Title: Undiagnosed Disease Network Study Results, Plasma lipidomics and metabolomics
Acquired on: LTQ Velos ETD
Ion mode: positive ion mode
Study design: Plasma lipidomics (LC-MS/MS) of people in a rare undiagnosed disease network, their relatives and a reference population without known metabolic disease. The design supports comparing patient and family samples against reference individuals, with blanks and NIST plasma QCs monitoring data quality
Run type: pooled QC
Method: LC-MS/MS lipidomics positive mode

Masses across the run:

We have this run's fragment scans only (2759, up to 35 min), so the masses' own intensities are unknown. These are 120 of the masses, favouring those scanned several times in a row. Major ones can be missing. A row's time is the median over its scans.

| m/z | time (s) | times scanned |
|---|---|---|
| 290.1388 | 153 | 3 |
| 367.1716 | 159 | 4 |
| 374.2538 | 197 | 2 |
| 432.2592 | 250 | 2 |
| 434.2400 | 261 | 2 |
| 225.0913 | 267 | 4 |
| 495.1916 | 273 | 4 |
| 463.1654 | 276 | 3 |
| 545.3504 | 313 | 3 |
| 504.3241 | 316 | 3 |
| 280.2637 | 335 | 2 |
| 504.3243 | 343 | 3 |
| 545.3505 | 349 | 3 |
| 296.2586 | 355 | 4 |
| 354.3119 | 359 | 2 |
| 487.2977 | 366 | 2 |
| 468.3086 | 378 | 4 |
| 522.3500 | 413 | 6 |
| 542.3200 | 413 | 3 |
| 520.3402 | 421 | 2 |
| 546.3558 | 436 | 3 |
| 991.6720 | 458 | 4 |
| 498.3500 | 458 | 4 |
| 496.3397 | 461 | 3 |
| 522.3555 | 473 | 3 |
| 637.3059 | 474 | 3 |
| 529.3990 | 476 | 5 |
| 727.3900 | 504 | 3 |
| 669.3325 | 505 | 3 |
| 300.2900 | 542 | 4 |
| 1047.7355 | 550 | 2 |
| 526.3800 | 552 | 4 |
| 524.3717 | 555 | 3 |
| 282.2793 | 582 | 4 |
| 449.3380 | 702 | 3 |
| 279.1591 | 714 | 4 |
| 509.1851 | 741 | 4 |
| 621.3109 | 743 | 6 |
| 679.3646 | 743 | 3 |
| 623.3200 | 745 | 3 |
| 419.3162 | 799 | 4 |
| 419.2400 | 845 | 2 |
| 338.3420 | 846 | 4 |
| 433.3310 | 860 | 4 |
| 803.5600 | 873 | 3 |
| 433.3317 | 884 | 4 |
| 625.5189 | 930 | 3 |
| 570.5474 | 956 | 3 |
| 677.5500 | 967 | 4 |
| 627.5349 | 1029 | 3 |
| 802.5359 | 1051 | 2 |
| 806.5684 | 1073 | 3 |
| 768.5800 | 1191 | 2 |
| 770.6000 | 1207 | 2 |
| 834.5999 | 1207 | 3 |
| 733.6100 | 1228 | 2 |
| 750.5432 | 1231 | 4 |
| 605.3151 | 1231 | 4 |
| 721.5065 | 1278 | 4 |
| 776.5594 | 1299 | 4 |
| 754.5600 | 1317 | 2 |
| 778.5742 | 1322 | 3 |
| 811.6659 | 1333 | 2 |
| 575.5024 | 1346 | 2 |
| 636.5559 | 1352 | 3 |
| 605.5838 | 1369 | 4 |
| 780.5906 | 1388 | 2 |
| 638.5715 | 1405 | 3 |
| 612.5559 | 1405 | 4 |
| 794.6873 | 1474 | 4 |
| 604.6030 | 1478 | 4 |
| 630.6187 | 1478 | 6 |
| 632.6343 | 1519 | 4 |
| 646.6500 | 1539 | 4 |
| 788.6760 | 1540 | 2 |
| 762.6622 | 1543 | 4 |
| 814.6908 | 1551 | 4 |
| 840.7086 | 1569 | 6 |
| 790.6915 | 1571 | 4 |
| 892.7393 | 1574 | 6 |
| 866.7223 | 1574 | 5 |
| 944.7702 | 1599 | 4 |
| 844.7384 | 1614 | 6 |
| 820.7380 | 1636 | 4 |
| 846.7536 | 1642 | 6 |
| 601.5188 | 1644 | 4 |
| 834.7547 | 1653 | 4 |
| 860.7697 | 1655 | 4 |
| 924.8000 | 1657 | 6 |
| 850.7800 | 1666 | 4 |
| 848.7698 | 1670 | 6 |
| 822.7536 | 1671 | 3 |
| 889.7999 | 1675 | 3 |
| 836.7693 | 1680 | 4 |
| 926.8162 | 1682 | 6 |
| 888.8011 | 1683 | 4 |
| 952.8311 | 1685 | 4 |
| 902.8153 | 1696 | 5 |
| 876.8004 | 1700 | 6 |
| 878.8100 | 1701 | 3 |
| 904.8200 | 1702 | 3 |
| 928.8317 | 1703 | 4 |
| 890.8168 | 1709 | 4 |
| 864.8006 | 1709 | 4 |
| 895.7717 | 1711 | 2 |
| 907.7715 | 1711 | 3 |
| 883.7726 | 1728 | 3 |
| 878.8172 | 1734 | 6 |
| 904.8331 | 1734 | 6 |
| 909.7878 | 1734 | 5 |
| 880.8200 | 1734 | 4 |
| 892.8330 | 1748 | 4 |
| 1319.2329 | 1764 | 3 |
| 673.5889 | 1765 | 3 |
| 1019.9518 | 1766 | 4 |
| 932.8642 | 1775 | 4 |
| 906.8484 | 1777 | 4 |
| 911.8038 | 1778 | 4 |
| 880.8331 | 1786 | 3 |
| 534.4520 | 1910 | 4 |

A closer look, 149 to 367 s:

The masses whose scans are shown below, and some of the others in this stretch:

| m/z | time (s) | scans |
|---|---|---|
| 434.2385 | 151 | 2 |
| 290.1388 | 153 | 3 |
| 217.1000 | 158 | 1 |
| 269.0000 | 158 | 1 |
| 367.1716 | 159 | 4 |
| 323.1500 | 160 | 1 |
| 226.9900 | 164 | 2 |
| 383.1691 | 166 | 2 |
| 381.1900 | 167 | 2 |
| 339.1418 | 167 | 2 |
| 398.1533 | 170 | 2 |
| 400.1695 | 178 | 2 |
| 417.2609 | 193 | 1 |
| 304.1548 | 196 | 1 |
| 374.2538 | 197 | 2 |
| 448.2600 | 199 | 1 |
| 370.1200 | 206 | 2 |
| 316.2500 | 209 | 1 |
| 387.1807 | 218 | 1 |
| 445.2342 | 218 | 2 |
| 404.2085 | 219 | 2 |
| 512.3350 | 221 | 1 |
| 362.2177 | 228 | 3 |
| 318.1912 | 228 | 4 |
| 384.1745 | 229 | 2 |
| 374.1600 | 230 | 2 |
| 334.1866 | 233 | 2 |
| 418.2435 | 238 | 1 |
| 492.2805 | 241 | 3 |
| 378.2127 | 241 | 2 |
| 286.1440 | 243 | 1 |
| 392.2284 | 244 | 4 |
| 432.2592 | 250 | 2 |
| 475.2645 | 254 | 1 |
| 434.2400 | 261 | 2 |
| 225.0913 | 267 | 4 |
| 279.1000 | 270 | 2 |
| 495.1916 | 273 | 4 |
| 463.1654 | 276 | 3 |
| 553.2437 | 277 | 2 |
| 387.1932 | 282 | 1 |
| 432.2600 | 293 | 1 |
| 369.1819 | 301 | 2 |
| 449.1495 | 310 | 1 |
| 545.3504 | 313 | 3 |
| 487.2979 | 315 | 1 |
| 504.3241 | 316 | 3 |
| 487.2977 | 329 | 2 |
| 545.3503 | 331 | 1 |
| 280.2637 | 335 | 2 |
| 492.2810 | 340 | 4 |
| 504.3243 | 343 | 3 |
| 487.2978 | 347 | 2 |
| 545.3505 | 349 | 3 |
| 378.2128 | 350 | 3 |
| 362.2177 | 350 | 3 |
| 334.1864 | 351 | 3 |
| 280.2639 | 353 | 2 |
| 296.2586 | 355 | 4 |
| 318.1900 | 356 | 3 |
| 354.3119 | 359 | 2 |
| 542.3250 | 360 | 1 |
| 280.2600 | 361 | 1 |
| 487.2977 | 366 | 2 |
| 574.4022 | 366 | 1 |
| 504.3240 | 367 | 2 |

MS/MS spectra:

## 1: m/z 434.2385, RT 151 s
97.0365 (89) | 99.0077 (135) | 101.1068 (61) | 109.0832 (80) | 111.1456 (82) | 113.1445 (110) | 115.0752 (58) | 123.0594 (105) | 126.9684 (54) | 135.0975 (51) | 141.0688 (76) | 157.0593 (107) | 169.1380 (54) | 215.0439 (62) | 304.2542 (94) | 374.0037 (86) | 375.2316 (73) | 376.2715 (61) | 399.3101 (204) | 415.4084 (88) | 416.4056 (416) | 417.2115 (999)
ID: Best ion formula, uncertain: C20H36NO9+. A better scan would help confirm this.
Fragment ions: 417.2115 C20H33O9+ (NH3 lost) | 115.0752 C6H11O2+ | 99.0077 C4H3O3+

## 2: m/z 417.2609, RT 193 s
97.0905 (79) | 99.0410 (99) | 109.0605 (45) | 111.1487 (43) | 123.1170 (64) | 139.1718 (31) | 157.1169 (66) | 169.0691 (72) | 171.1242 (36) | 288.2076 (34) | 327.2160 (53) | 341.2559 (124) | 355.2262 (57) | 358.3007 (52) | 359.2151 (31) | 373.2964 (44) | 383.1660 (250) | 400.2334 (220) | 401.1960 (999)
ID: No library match. No confident formula. Neutral losses: NH3 to 400.2334. Small ions: 123.1170 C9H15+.

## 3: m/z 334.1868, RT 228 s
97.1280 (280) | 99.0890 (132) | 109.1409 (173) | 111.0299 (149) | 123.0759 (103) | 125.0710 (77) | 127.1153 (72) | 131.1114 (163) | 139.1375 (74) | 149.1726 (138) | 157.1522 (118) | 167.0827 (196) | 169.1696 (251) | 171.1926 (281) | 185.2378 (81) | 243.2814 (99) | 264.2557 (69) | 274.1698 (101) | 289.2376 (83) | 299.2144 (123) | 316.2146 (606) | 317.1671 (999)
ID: Best ion formula, uncertain: C15H28NO7+. A better scan would help confirm this.

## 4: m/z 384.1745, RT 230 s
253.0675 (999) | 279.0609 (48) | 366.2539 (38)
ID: [M+H]+ of C21H25N3O2S, probably Quetiapine, OCCOCCN1CCN(C2=Nc3ccccc3Sc3ccccc32)CC1. Likely class: Benzothiazepines. A better scan would help confirm this.
Fragment ions: 253.0675 C16H13OS+ (C5H13N3O lost)
Possible structures for C21H25N3O2S [M+H]+ (probability): 0.86 Quetiapine, OCCOCCN1CCN(C2=Nc3ccccc3Sc3ccccc32)CC1 | 0.14 not listed

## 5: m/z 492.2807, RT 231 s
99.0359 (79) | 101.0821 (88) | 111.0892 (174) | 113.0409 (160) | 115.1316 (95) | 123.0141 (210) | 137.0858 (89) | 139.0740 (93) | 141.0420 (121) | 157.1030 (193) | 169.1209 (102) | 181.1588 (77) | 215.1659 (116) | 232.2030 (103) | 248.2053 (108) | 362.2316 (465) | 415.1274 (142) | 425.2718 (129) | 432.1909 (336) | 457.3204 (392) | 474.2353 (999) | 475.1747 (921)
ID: Composition C23H42NO10+; not identified further. A better scan would help confirm this.

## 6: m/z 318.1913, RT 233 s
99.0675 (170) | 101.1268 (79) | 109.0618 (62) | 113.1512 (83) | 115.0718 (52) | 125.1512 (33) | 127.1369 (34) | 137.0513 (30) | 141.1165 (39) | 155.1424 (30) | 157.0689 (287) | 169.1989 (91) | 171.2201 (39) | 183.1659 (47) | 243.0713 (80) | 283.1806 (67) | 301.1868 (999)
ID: Composition C15H28NO6+; not identified further. A better scan would help confirm this.

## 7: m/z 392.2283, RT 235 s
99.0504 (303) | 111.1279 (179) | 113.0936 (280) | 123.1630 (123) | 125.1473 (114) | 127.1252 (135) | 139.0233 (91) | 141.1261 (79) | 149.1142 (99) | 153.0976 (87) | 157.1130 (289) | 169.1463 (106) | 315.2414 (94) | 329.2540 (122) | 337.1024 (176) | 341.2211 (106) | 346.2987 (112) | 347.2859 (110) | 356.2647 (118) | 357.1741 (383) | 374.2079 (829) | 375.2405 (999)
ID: Best ion formula, uncertain: C18H34NO8+. A better scan would help confirm this. Some main peaks are unassigned, so the spectrum may be mixed.

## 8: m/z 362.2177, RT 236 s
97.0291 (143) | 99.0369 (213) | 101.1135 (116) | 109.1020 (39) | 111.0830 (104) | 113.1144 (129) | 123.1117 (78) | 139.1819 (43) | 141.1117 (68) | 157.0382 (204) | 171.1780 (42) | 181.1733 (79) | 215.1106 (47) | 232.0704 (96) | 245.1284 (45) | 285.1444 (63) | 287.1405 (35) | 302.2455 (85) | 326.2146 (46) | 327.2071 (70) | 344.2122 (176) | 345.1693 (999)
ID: Composition C17H32NO7+; not identified further. A better scan would help confirm this. Some main peaks are unassigned, so the spectrum may be mixed.

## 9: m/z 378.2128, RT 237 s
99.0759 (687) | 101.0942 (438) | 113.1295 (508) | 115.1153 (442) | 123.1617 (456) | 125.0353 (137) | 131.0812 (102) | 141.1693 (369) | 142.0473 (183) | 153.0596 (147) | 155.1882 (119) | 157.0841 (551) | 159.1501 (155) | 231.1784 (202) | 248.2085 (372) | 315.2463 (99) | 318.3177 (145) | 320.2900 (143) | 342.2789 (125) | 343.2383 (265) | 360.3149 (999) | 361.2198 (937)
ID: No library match. No confident formula. Small ions: 131.0812 C5H11N2O2+.

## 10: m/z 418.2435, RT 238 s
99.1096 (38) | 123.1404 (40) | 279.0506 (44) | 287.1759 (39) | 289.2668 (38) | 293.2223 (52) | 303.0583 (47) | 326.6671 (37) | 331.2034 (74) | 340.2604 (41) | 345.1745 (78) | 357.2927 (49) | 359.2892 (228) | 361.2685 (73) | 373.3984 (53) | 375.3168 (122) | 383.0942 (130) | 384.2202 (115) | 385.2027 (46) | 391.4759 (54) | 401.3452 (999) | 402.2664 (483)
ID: Composition C20H36NO8+; not identified further. A better scan would help confirm this. Some main peaks are unassigned, so the spectrum may be mixed.

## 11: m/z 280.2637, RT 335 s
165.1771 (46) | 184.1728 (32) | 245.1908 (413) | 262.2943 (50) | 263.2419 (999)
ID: Best ion formula, uncertain: C18H34NO+. Some main peaks are unassigned, so the spectrum may be mixed.

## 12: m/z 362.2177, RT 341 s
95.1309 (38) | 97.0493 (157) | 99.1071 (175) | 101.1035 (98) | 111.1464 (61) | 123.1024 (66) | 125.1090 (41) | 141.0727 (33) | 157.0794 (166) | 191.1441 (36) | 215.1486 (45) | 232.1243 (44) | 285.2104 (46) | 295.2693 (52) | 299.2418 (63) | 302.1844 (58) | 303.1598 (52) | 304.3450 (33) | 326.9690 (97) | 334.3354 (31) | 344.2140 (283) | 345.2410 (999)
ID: Composition C17H32NO7+; not identified further. A better scan would help confirm this.

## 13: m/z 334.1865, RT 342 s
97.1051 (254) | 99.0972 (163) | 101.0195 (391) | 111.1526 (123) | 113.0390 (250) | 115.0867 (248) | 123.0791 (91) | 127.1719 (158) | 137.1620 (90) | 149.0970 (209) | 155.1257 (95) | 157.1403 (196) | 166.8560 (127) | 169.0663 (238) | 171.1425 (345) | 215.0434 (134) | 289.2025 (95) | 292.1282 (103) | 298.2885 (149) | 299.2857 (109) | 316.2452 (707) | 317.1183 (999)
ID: Best ion formula, uncertain: C15H28NO7+. A better scan would help confirm this.

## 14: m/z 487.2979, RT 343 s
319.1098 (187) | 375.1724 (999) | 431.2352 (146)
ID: Tentatively CC(C)(C)c1cc2c(c(C(C)(C)C)c1)OP(=O)(O)Oc1c(cc(C(C)(C)C)cc1C(C)(C)C)C2 (C29H43O4P, [M+H]+).
Fragment ions: 431.2352 C25H36O4P+ (C4H8 lost) | 375.1724 C21H28O4P+ (C8H16 lost) | 319.1098 C17H20O4P+ (C12H24 lost)
Possible structures for C29H43O4P [M+H]+ (probability): 0.54 CC(C)(C)c1cc2c(c(C(C)(C)C)c1)OP(=O)(O)Oc1c(cc(C(C)(C)C)cc1C(C)(C)C)C2 | 0.04 CC(C)(C)c1ccc2c(C(C)(C)C)c1Cc1c(C(C)(C)C)ccc(c1C(C)(C)C)OP(=O)(O)O2 | 0.04 COP1(=O)Oc2c(cc(C(C)(C)C)cc2C(C)(C)C)-c2cc(C(C)(C)C)cc(C(C)(C)C)c2O1 | 0.04 CC(C)(C)c1cc2c(c(C(C)(C)C)c1)Cc1c(cc(C(C)(C)C)cc1C(C)(C)C)OP(=O)(O)O2 | 0.34 not listed

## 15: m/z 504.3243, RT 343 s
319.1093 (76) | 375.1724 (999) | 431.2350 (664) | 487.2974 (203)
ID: Appears at about the same time as scan 14, and together they fit one molecule, C29H43O4P, as [M+H]+ there and [M+NH4]+ here. The ion is then C29H47NO4P+.
Fragment ions: 487.2974 C29H44O4P+ (NH3 lost) | 431.2350 C25H36O4P+ (C4H11N lost) | 375.1724 C21H28O4P+ (C8H19N lost) | 319.1093 C17H20O4P+ (C12H27N lost)
Possible structures for C29H43O4P [M+NH4]+ (probability): 0.47 CC(C)(C)c1cc2c(c(C(C)(C)C)c1)OP(=O)(O)Oc1c(cc(C(C)(C)C)cc1C(C)(C)C)C2 | 0.53 not listed

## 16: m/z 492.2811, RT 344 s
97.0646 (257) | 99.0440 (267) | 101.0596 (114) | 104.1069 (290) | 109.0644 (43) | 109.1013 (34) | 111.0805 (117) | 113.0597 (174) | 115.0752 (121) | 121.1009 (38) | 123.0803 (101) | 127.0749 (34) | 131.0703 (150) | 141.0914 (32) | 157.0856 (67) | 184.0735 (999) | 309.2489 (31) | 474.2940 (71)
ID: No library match. No confident formula. Small ions: 131.0703 C6H11O3+, 123.0803 C8H11O+, 115.0752 C6H11O2+, 113.0597 C6H9O2+, 111.0805 C7H11O+, 104.1069 C5H14NO+, 101.0596 C5H9O2+, 99.0440 C5H7O2+. Commonly read as 104.1069 (choline), though other structures fit.

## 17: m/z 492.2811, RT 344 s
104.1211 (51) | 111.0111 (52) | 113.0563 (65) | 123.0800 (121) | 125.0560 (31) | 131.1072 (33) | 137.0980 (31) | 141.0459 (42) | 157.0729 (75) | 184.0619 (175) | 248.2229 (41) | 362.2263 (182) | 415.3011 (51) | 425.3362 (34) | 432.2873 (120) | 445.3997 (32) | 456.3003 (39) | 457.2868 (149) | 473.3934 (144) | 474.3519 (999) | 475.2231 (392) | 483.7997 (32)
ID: Best ion formula, uncertain: C23H42NO10+. A better scan would help confirm this.

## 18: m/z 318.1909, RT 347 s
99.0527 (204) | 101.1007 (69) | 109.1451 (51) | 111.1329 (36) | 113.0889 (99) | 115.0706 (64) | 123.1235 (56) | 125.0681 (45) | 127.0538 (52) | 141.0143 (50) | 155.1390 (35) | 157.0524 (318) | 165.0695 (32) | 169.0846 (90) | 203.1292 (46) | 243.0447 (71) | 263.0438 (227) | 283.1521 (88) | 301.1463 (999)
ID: Composition C15H28NO6+; not identified further. A better scan would help confirm this.

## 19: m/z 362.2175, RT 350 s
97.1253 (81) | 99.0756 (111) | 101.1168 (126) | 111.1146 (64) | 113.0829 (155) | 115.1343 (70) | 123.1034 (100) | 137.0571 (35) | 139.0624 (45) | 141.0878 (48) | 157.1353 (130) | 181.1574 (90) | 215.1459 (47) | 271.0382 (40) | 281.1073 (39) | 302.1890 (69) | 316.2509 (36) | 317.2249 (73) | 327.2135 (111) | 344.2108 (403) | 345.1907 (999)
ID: Ion C17H32NO7+, likely [M+NH4]+ of C17H28O7; structure open. A better scan would help confirm this.
Fragment ions: 345.1907 C17H29O7+ (NH3 lost)

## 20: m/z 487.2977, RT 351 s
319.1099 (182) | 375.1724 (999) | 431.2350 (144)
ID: Tentatively CC(C)(C)c1cc2c(c(C(C)(C)C)c1)OP(=O)(O)Oc1c(cc(C(C)(C)C)cc1C(C)(C)C)C2 (C29H43O4P, [M+H]+).
Fragment ions: 431.2350 C25H36O4P+ (C4H8 lost) | 375.1724 C21H28O4P+ (C8H16 lost) | 319.1099 C17H20O4P+ (C12H24 lost)
Possible structures for C29H43O4P [M+H]+ (probability): 0.54 CC(C)(C)c1cc2c(c(C(C)(C)C)c1)OP(=O)(O)Oc1c(cc(C(C)(C)C)cc1C(C)(C)C)C2 | 0.04 CC(C)(C)c1ccc2c(C(C)(C)C)c1Cc1c(C(C)(C)C)ccc(c1C(C)(C)C)OP(=O)(O)O2 | 0.04 COP1(=O)Oc2c(cc(C(C)(C)C)cc2C(C)(C)C)-c2cc(C(C)(C)C)cc(C(C)(C)C)c2O1 | 0.04 CC(C)(C)c1cc2c(c(C(C)(C)C)c1)Cc1c(cc(C(C)(C)C)cc1C(C)(C)C)OP(=O)(O)O2 | 0.34 not listed

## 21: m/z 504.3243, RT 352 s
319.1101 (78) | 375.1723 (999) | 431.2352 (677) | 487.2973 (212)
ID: Comes out with scan 14, and together they fit one molecule, C29H43O4P, as [M+H]+ there and [M+NH4]+ here. That would make the ion C29H47NO4P+.
Fragment ions: 487.2973 C29H44O4P+ (NH3 lost) | 431.2352 C25H36O4P+ (C4H11N lost) | 375.1723 C21H28O4P+ (C8H19N lost) | 319.1101 C17H20O4P+ (C12H27N lost)
Possible structures for C29H43O4P [M+NH4]+ (probability): 0.47 CC(C)(C)c1cc2c(c(C(C)(C)C)c1)OP(=O)(O)Oc1c(cc(C(C)(C)C)cc1C(C)(C)C)C2 | 0.53 not listed

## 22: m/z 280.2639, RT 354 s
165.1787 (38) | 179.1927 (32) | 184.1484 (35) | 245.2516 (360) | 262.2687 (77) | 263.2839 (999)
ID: Composition C18H34NO+; not identified further. A better scan would help confirm this. Some main peaks are unassigned, so the spectrum may be mixed.

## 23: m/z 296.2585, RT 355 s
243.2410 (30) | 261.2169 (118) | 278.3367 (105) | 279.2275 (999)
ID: Best ion formula, uncertain: C18H34NO2+. Some main peaks are unassigned, so the spectrum may be mixed.

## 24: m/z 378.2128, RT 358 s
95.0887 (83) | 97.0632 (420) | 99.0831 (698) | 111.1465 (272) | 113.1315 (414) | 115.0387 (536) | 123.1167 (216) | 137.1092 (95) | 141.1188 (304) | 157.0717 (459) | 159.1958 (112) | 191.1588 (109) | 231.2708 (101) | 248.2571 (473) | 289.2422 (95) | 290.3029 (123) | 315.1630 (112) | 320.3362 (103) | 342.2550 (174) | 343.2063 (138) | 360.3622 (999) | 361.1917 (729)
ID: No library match. No confident formula. Small ions: 123.1167 C9H15+, 115.0387 C5H7O3+.

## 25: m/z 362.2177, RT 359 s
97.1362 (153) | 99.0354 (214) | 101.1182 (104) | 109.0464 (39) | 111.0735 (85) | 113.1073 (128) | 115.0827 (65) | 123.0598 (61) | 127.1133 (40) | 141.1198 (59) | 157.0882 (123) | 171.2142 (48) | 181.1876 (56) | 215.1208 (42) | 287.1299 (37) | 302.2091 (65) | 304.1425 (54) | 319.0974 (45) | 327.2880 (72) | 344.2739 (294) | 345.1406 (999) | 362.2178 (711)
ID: Composition C17H32NO7+; not identified further. A better scan would help confirm this. Some main peaks are unassigned, so the spectrum may be mixed.

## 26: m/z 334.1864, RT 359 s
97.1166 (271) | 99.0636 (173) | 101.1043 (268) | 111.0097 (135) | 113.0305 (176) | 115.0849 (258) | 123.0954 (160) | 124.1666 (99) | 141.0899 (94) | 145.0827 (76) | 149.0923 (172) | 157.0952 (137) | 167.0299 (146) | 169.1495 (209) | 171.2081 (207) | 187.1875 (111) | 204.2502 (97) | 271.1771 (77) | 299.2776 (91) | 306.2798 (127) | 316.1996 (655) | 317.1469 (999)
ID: Composition C15H28NO7+; not identified further. A better scan would help confirm this.

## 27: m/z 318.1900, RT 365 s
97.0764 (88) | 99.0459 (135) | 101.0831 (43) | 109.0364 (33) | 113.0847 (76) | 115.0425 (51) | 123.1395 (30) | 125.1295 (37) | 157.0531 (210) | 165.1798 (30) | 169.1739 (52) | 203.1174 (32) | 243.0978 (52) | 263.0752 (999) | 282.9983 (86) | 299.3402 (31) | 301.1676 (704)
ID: Composition C15H28NO6+; not identified further. A better scan would help confirm this.

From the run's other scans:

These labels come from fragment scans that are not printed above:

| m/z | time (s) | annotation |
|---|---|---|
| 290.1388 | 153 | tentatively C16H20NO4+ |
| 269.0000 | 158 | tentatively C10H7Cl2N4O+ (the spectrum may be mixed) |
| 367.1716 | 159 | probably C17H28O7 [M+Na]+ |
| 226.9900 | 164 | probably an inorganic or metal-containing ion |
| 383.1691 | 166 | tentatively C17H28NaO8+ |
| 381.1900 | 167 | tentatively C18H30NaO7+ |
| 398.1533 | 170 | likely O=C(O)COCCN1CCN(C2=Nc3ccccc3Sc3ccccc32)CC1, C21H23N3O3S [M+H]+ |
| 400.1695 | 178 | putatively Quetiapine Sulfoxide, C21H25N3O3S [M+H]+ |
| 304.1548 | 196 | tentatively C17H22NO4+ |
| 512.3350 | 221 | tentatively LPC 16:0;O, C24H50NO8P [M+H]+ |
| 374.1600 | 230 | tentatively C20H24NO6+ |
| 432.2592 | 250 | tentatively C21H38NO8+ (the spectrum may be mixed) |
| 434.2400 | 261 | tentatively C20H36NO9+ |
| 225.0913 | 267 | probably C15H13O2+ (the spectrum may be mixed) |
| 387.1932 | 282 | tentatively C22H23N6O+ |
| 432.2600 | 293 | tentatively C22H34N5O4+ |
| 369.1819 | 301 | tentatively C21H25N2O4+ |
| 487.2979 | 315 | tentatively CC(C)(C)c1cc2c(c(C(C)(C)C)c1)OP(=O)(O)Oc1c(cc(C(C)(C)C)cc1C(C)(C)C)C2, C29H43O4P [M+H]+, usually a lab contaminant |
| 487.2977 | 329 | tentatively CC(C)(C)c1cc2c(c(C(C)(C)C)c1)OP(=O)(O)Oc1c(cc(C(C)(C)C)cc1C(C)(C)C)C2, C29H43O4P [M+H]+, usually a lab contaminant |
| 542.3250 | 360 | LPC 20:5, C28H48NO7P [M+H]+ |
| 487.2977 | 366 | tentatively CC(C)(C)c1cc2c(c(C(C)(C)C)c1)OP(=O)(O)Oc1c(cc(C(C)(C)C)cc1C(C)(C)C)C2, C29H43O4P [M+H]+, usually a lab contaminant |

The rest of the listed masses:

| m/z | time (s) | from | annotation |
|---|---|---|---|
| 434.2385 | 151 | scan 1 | tentatively C20H36NO9+ |
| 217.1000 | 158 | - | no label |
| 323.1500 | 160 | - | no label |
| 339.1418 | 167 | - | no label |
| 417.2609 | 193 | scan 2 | no label |
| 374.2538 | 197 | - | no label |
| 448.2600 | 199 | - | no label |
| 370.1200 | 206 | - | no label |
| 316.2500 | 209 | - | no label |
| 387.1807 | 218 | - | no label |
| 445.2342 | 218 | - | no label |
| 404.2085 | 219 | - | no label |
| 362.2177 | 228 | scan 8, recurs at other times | probably C17H32NO7+ (the spectrum may be mixed) (perhaps background, or a peak's tail) |
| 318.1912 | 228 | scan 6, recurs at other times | probably C15H28NO6+ (perhaps background, or a peak's tail) |
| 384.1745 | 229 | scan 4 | likely Quetiapine, C21H25N3O2S [M+H]+ |
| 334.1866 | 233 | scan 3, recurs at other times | tentatively C15H28NO7+ (perhaps background, or a peak's tail) |
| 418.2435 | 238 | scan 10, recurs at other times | probably C20H36NO8+ (the spectrum may be mixed) (perhaps background, or a peak's tail) |
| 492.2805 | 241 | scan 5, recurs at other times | probably C23H42NO10+ (perhaps background, or a peak's tail) |
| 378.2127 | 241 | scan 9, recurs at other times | no label (perhaps background, or a peak's tail) |
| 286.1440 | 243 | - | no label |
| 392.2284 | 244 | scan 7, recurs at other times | tentatively C18H34NO8+ (the spectrum may be mixed) (perhaps background, or a peak's tail) |
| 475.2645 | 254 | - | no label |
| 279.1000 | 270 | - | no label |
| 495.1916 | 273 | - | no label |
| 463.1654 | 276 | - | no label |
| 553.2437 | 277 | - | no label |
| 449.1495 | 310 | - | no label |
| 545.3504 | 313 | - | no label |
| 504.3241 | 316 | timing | probably [M+NH4]+ of the molecule that gives 487.2979 (C29H43O4P), usually a lab contaminant |
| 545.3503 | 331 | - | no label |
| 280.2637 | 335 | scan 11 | tentatively C18H34NO+ (the spectrum may be mixed) |
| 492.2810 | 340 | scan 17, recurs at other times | tentatively C23H42NO10+ (perhaps background, or a peak's tail) |
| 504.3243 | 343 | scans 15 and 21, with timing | probably [M+NH4]+ of the molecule that gives 487.2978 (C29H43O4P), usually a lab contaminant |
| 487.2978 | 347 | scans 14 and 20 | tentatively CC(C)(C)c1cc2c(c(C(C)(C)C)c1)OP(=O)(O)Oc1c(cc(C(C)(C)C)cc1C(C)(C)C)C2, C29H43O4P [M+H]+, usually a lab contaminant |
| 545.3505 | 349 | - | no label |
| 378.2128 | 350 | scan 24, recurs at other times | no label (perhaps background, or a peak's tail) |
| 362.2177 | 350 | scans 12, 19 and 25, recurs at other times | probably C17H28O7 [M+NH4]+ (perhaps background, or a peak's tail) |
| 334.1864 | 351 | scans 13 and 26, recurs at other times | tentatively C15H28NO7+ (perhaps background, or a peak's tail) |
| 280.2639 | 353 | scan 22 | probably C18H34NO+ (the spectrum may be mixed) |
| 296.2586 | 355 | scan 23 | tentatively C18H34NO2+ (the spectrum may be mixed) |
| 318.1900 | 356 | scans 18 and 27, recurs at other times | probably C15H28NO6+ (perhaps background, or a peak's tail) |
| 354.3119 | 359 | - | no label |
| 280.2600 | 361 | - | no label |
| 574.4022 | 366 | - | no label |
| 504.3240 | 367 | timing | probably [M+NH4]+ of the molecule that gives 487.2977 (C29H43O4P), usually a lab contaminant |

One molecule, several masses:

- At 315 s, 2 masses probably come from one molecule, tentatively CC(C)(C)c1cc2c(c(C(C)(C)C)c1)OP(=O)(O)Oc1c(cc(C(C)(C)C)cc1C(C)(C)C)C2 (C29H43O4P), usually a lab contaminant: 487.2979 [M+H]+ and 504.3241 [M+NH4]+.
- At 347 s, 2 masses probably come from one molecule, tentatively CC(C)(C)c1cc2c(c(C(C)(C)C)c1)OP(=O)(O)Oc1c(cc(C(C)(C)C)cc1C(C)(C)C)C2 (C29H43O4P), usually a lab contaminant: 487.2978 [M+H]+ and 504.3243 [M+NH4]+.
- At 366 s, 2 masses probably come from one molecule, tentatively CC(C)(C)c1cc2c(c(C(C)(C)C)c1)OP(=O)(O)Oc1c(cc(C(C)(C)C)cc1C(C)(C)C)C2 (C29H43O4P), usually a lab contaminant: 487.2977 [M+H]+ and 504.3240 [M+NH4]+.